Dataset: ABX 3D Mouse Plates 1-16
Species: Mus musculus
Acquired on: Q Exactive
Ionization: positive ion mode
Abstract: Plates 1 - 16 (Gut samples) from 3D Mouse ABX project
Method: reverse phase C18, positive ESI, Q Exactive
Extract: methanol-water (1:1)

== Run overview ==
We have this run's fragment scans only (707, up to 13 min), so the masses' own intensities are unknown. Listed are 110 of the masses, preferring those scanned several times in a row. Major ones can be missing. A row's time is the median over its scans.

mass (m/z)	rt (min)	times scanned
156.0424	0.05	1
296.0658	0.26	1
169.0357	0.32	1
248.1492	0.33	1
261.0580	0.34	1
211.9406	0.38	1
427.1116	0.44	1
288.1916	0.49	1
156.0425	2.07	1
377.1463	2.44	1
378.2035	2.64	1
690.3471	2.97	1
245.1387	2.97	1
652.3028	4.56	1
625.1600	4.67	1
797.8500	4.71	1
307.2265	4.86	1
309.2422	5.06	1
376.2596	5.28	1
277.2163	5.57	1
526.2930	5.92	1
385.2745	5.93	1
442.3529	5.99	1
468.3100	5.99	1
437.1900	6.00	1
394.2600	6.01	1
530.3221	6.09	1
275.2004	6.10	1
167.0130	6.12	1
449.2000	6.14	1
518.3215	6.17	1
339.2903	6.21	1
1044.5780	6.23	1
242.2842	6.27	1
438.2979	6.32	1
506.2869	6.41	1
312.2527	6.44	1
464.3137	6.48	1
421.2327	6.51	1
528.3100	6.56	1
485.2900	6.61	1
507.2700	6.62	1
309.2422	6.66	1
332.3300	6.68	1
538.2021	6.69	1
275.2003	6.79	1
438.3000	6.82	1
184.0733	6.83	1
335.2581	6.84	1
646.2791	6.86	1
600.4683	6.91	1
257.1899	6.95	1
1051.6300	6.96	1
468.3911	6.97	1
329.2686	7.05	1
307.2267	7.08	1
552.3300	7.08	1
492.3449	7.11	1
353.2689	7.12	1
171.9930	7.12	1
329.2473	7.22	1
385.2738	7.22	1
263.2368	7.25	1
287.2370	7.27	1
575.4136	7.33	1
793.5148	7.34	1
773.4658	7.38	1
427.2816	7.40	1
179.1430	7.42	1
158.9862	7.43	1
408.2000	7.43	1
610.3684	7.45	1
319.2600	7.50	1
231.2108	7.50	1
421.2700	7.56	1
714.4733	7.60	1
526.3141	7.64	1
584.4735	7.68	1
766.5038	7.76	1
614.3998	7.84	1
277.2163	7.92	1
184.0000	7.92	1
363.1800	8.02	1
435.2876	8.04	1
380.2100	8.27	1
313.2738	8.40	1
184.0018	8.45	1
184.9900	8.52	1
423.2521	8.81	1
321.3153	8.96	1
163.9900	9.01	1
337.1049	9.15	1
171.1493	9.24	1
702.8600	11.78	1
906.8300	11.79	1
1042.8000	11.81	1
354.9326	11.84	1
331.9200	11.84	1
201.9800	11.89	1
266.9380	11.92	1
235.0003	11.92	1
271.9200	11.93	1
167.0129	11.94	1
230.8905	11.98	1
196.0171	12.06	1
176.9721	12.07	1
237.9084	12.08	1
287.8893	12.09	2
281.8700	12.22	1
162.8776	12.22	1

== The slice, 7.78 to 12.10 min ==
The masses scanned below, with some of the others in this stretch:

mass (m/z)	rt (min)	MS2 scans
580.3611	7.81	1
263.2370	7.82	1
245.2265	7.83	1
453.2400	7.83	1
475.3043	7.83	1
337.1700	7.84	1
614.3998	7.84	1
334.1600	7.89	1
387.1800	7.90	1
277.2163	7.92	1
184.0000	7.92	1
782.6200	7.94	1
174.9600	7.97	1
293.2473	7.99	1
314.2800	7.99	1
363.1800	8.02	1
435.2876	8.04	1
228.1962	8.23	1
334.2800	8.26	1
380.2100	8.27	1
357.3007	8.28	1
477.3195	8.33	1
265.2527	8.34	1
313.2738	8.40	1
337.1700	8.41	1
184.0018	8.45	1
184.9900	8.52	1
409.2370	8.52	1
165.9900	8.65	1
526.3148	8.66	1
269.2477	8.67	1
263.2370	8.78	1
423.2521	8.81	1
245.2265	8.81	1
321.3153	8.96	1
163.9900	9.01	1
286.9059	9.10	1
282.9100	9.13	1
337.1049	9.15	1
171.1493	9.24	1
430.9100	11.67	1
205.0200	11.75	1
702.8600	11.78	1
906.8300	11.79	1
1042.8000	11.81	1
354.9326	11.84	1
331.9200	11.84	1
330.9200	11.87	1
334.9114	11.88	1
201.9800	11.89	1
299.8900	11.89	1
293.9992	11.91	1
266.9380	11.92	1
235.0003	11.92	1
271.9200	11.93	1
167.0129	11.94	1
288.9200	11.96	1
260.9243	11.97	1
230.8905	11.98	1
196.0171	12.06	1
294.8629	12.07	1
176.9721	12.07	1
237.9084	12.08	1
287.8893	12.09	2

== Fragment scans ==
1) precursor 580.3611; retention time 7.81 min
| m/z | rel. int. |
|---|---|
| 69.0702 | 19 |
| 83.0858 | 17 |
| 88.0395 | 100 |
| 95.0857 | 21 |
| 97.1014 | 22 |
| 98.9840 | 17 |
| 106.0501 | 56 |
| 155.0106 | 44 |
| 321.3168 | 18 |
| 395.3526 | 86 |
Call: Tentatively the lipid LPS 22:1 (C28H54NO9P, [M+H]+). (p = 0.57).
Assigned peaks:
69.0702 = C5H9+
83.0858 = C6H11+
88.0395 = C3H6NO2+
95.0857 = C7H11+
97.1014 = C7H13+
98.9840 = H4O4P+
106.0501 = C3H8NO3+
155.0106 = C3H8O5P+
321.3168 = C22H41O+
395.3526 = C25H47O3+

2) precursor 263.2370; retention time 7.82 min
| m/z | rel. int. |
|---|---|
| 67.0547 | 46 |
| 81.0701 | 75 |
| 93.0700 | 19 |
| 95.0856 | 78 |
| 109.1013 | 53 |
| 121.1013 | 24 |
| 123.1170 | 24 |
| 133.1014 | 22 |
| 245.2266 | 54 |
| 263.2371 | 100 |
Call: Ion formula C18H31O+; adduct and structure open. (p = 1.00). Likely class: Fatty Acyls.
Assigned peaks:
67.0547 = C5H7+
81.0701 = C6H9+
93.0700 = C7H9+
95.0856 = C7H11+
109.1013 = C8H13+
121.1013 = C9H13+
123.1170 = C9H15+
133.1014 = C10H13+
245.2266 = C18H29+ (loss of H2O)
263.2371 = precursor

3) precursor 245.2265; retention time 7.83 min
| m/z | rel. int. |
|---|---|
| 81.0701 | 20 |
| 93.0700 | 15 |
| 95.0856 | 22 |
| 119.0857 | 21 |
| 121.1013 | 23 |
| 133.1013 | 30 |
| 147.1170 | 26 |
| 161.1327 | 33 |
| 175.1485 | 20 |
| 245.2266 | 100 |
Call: Ion formula C18H29+; adduct and structure open. (p = 1.00).
Assigned peaks:
81.0701 = C6H9+
93.0700 = C7H9+
95.0856 = C7H11+
119.0857 = C9H11+
121.1013 = C9H13+
133.1013 = C10H13+
147.1170 = C11H15+ (loss of C7H14)
161.1327 = C12H17+ (loss of C6H12)
175.1485 = C13H19+ (loss of C5H10)
245.2266 = precursor

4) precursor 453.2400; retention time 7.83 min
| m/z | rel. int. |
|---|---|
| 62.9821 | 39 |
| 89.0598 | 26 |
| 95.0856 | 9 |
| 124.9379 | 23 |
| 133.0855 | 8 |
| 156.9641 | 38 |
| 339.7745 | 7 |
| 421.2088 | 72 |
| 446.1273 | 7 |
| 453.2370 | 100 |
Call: Fragments with one fitting formula: 95.0856 C7H11+, 89.0598 C4H9O2+. Possible markers: 89.0598 (polyethylene glycol unit). No confident formula. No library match.

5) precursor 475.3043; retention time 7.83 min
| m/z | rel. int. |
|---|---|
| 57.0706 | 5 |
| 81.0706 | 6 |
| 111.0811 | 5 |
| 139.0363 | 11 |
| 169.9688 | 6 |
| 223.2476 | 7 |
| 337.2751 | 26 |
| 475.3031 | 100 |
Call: Fragments with one fitting formula: 111.0811 C7H11O+, 81.0706 C6H9+, 57.0706 C4H9+. Tentative formulas, best first: C26H44NaO6+, score 0.08. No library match.

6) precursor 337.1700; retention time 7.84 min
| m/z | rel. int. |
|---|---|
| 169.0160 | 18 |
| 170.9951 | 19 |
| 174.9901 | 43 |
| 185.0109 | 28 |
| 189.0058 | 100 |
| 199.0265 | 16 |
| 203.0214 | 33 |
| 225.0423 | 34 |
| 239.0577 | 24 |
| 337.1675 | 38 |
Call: Reads as nickel adduct ion (NiC15H35O2S+). (p = 0.66)

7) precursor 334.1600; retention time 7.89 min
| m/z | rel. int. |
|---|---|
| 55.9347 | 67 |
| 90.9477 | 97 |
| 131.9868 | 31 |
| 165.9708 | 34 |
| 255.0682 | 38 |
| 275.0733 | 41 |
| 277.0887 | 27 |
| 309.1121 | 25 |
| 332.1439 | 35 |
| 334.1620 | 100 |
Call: Reads as iron adduct ion (FeC15H33NOCl+). This scan alone may not settle the call. (p = 0.88)

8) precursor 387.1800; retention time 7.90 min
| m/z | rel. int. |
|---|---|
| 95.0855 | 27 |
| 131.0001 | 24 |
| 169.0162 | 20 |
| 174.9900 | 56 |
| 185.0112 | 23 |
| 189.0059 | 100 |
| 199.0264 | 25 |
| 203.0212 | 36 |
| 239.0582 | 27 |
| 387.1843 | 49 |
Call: Reads as metal adduct ion. (p = 0.83)

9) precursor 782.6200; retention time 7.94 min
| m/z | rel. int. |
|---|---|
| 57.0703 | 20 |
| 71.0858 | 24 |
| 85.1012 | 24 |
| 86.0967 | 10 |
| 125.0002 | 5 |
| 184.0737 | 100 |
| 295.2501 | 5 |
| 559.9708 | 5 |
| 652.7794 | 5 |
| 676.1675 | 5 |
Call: Fragments with one fitting formula: 86.0967 C5H12N+, 85.1012 C6H13+, 71.0858 C5H11+, 57.0703 C4H9+. No confident formula. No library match.

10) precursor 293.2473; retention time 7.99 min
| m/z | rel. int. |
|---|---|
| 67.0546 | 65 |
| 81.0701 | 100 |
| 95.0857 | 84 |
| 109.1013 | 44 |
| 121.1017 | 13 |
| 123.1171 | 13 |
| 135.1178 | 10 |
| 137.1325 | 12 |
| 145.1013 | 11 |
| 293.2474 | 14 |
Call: Ion formula C19H33O2+; adduct and structure open. (p = 1.00). Likely class: Fatty Acyls.
Assigned peaks:
67.0546 = C5H7+
81.0701 = C6H9+
95.0857 = C7H11+
109.1013 = C8H13+
121.1017 = C9H13+
123.1171 = C9H15+
135.1178 = C10H15+
137.1325 = C10H17+
145.1013 = C11H13+
293.2474 = precursor

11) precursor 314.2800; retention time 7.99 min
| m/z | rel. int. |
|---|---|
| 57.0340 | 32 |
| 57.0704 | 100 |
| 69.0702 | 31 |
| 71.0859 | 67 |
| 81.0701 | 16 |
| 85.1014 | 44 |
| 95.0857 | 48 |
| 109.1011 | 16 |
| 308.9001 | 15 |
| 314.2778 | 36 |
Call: Fragments with one fitting formula: 109.1011 C8H13+, 95.0857 C7H11+, 85.1014 C6H13+, 81.0701 C6H9+, 71.0859 C5H11+, 69.0702 C5H9+, 57.0704 C4H9+, 57.0340 C3H5O+. No confident formula. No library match.

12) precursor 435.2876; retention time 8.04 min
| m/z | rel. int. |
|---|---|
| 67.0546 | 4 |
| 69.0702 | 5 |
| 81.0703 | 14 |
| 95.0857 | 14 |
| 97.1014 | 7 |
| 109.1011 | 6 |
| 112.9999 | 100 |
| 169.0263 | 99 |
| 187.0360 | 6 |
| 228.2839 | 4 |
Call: C22H44O6P+; most likely C22H43O6P as [M+H]+. No structure assigned. (p = 0.98).
Assigned peaks:
67.0546 = C5H7+
69.0702 = C5H9+
81.0703 = C6H9+
95.0857 = C7H11+
97.1014 = C7H13+
109.1011 = C8H13+
112.9999 = CH6O4P+
169.0263 = C4H10O5P+
187.0360 = C4H12O6P+
Structure candidates for C22H43O6P [M+H]+, most likely first:
CCCCCCCCC=CCCCCCCC=COCC(O)COP(=O)(O)OC (in silico): 0.15
not listed: 0.85

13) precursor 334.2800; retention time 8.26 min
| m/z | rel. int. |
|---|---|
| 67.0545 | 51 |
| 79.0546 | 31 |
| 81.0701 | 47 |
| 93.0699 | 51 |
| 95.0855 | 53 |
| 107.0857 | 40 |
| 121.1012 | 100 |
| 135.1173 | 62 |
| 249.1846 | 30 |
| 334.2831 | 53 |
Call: Fragments with one fitting formula: 121.1012 C9H13+, 107.0857 C8H11+, 95.0855 C7H11+, 93.0699 C7H9+, 81.0701 C6H9+, 79.0546 C6H7+, 67.0545 C5H7+. No confident formula. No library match.

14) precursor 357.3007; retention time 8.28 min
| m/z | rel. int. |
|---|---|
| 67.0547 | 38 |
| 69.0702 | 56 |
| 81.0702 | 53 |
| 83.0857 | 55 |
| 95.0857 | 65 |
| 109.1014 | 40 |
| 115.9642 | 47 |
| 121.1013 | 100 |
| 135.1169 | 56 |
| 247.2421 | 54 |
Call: Tentatively the lipid MG 18:1 (C21H40O4, [M+H]+). (p = 0.51).
Assigned peaks:
67.0547 = C5H7+
69.0702 = C5H9+
81.0702 = C6H9+
83.0857 = C6H11+
95.0857 = C7H11+
109.1014 = C8H13+
121.1013 = C9H13+
135.1169 = C10H15+
247.2421 = C18H31+

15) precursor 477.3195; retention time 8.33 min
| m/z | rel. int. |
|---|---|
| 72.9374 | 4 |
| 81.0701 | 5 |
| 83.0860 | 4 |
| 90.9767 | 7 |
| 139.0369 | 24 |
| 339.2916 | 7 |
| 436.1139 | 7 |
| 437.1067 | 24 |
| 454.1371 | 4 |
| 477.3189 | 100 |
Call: Fragments with one fitting formula: 83.0860 C6H11+, 81.0701 C6H9+. No confident formula. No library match.

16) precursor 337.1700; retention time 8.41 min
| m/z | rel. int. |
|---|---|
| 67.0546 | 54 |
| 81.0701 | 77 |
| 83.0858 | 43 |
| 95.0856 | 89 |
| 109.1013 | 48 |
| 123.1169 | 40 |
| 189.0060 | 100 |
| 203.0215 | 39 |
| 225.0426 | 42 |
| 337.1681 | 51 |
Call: Fragments with one fitting formula: 123.1169 C9H15+, 109.1013 C8H13+, 95.0856 C7H11+, 83.0858 C6H11+, 81.0701 C6H9+, 67.0546 C5H7+. No confident formula. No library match.

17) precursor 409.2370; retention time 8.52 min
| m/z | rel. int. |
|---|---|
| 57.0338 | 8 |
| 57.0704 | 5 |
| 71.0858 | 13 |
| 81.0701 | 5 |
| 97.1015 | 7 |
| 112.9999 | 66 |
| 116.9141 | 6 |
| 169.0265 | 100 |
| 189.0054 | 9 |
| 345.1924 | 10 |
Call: Fragments with one fitting formula: 97.1015 C7H13+, 71.0858 C5H11+, 57.0704 C4H9+, 57.0338 C3H5O+. No confident formula. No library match.

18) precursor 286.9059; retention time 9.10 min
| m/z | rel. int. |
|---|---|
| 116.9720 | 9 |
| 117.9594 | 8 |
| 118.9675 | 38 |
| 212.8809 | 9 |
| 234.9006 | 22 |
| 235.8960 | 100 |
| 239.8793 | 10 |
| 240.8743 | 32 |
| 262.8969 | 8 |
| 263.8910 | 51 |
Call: Reads as inorganic or metal-containing ion. (p = 0.80)

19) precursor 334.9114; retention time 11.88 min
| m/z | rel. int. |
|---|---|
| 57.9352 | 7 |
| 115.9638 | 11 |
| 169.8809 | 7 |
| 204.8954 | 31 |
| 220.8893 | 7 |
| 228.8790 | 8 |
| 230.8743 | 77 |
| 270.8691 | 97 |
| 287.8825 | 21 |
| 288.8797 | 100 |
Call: Reads as inorganic or metal-containing ion. (p = 0.80)

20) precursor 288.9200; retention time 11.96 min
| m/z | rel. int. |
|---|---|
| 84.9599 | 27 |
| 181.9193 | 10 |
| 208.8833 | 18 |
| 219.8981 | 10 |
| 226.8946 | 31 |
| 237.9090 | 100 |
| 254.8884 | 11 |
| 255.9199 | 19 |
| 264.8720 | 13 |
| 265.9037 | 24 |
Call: Reads as inorganic or metal-containing ion. (p = 0.80)

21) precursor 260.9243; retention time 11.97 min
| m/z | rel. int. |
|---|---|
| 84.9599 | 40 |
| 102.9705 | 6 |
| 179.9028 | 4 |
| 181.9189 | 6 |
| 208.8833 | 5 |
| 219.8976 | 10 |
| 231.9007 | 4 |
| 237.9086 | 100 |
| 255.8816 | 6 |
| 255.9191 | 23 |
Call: Reads as inorganic or metal-containing ion. (p = 0.80)

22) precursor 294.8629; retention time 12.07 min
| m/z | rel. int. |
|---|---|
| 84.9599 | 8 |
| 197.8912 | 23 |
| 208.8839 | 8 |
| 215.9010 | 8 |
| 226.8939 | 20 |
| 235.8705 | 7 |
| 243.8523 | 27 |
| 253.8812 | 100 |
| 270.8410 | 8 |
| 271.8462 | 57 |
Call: Reads as inorganic or metal-containing ion. (p = 0.80)

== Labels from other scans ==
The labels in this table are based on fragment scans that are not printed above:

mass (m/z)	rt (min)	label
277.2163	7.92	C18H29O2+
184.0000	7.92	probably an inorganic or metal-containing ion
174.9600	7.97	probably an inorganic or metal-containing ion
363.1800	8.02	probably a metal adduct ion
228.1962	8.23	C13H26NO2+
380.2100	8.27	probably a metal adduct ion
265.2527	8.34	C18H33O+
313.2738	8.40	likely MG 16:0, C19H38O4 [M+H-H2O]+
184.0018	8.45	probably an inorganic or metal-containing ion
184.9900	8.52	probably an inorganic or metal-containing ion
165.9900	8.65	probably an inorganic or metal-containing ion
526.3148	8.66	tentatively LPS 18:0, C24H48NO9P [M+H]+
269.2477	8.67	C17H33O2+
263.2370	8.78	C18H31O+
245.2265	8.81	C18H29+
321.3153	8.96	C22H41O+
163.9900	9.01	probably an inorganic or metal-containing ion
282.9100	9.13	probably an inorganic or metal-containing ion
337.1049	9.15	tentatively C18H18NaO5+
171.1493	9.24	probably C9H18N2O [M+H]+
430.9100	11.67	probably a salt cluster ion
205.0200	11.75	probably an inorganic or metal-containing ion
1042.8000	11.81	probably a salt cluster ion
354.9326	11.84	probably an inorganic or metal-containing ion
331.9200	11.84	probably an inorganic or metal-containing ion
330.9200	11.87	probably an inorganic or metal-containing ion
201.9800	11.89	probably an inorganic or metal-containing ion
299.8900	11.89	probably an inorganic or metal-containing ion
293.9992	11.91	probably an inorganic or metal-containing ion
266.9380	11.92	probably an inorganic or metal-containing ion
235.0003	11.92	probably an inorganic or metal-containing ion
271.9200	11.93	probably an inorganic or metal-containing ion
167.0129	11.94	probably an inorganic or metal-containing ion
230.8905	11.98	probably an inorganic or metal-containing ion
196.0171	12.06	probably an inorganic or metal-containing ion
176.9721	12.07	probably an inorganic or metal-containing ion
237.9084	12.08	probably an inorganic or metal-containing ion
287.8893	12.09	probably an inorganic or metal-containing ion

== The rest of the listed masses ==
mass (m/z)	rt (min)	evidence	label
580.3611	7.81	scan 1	tentatively LPS 22:1, C28H54NO9P [M+H]+
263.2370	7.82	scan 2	C18H31O+
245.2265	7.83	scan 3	C18H29+
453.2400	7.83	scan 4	unassigned
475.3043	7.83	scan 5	unassigned
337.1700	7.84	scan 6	probably a nickel adduct ion
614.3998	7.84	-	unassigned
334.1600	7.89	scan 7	probably an iron adduct ion
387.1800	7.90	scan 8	probably a metal adduct ion
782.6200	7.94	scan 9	unassigned
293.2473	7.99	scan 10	C19H33O2+
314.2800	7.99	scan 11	unassigned
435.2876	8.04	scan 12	probably C22H43O6P [M+H]+
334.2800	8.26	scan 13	unassigned
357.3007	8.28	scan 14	tentatively MG 18:1, C21H40O4 [M+H]+
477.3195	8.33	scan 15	unassigned
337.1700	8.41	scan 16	unassigned
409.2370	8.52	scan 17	unassigned
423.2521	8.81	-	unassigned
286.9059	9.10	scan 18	probably an inorganic or metal-containing ion
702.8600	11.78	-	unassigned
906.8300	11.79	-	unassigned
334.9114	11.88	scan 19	probably an inorganic or metal-containing ion
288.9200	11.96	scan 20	probably an inorganic or metal-containing ion
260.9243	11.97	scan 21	probably an inorganic or metal-containing ion
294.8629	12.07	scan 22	probably an inorganic or metal-containing ion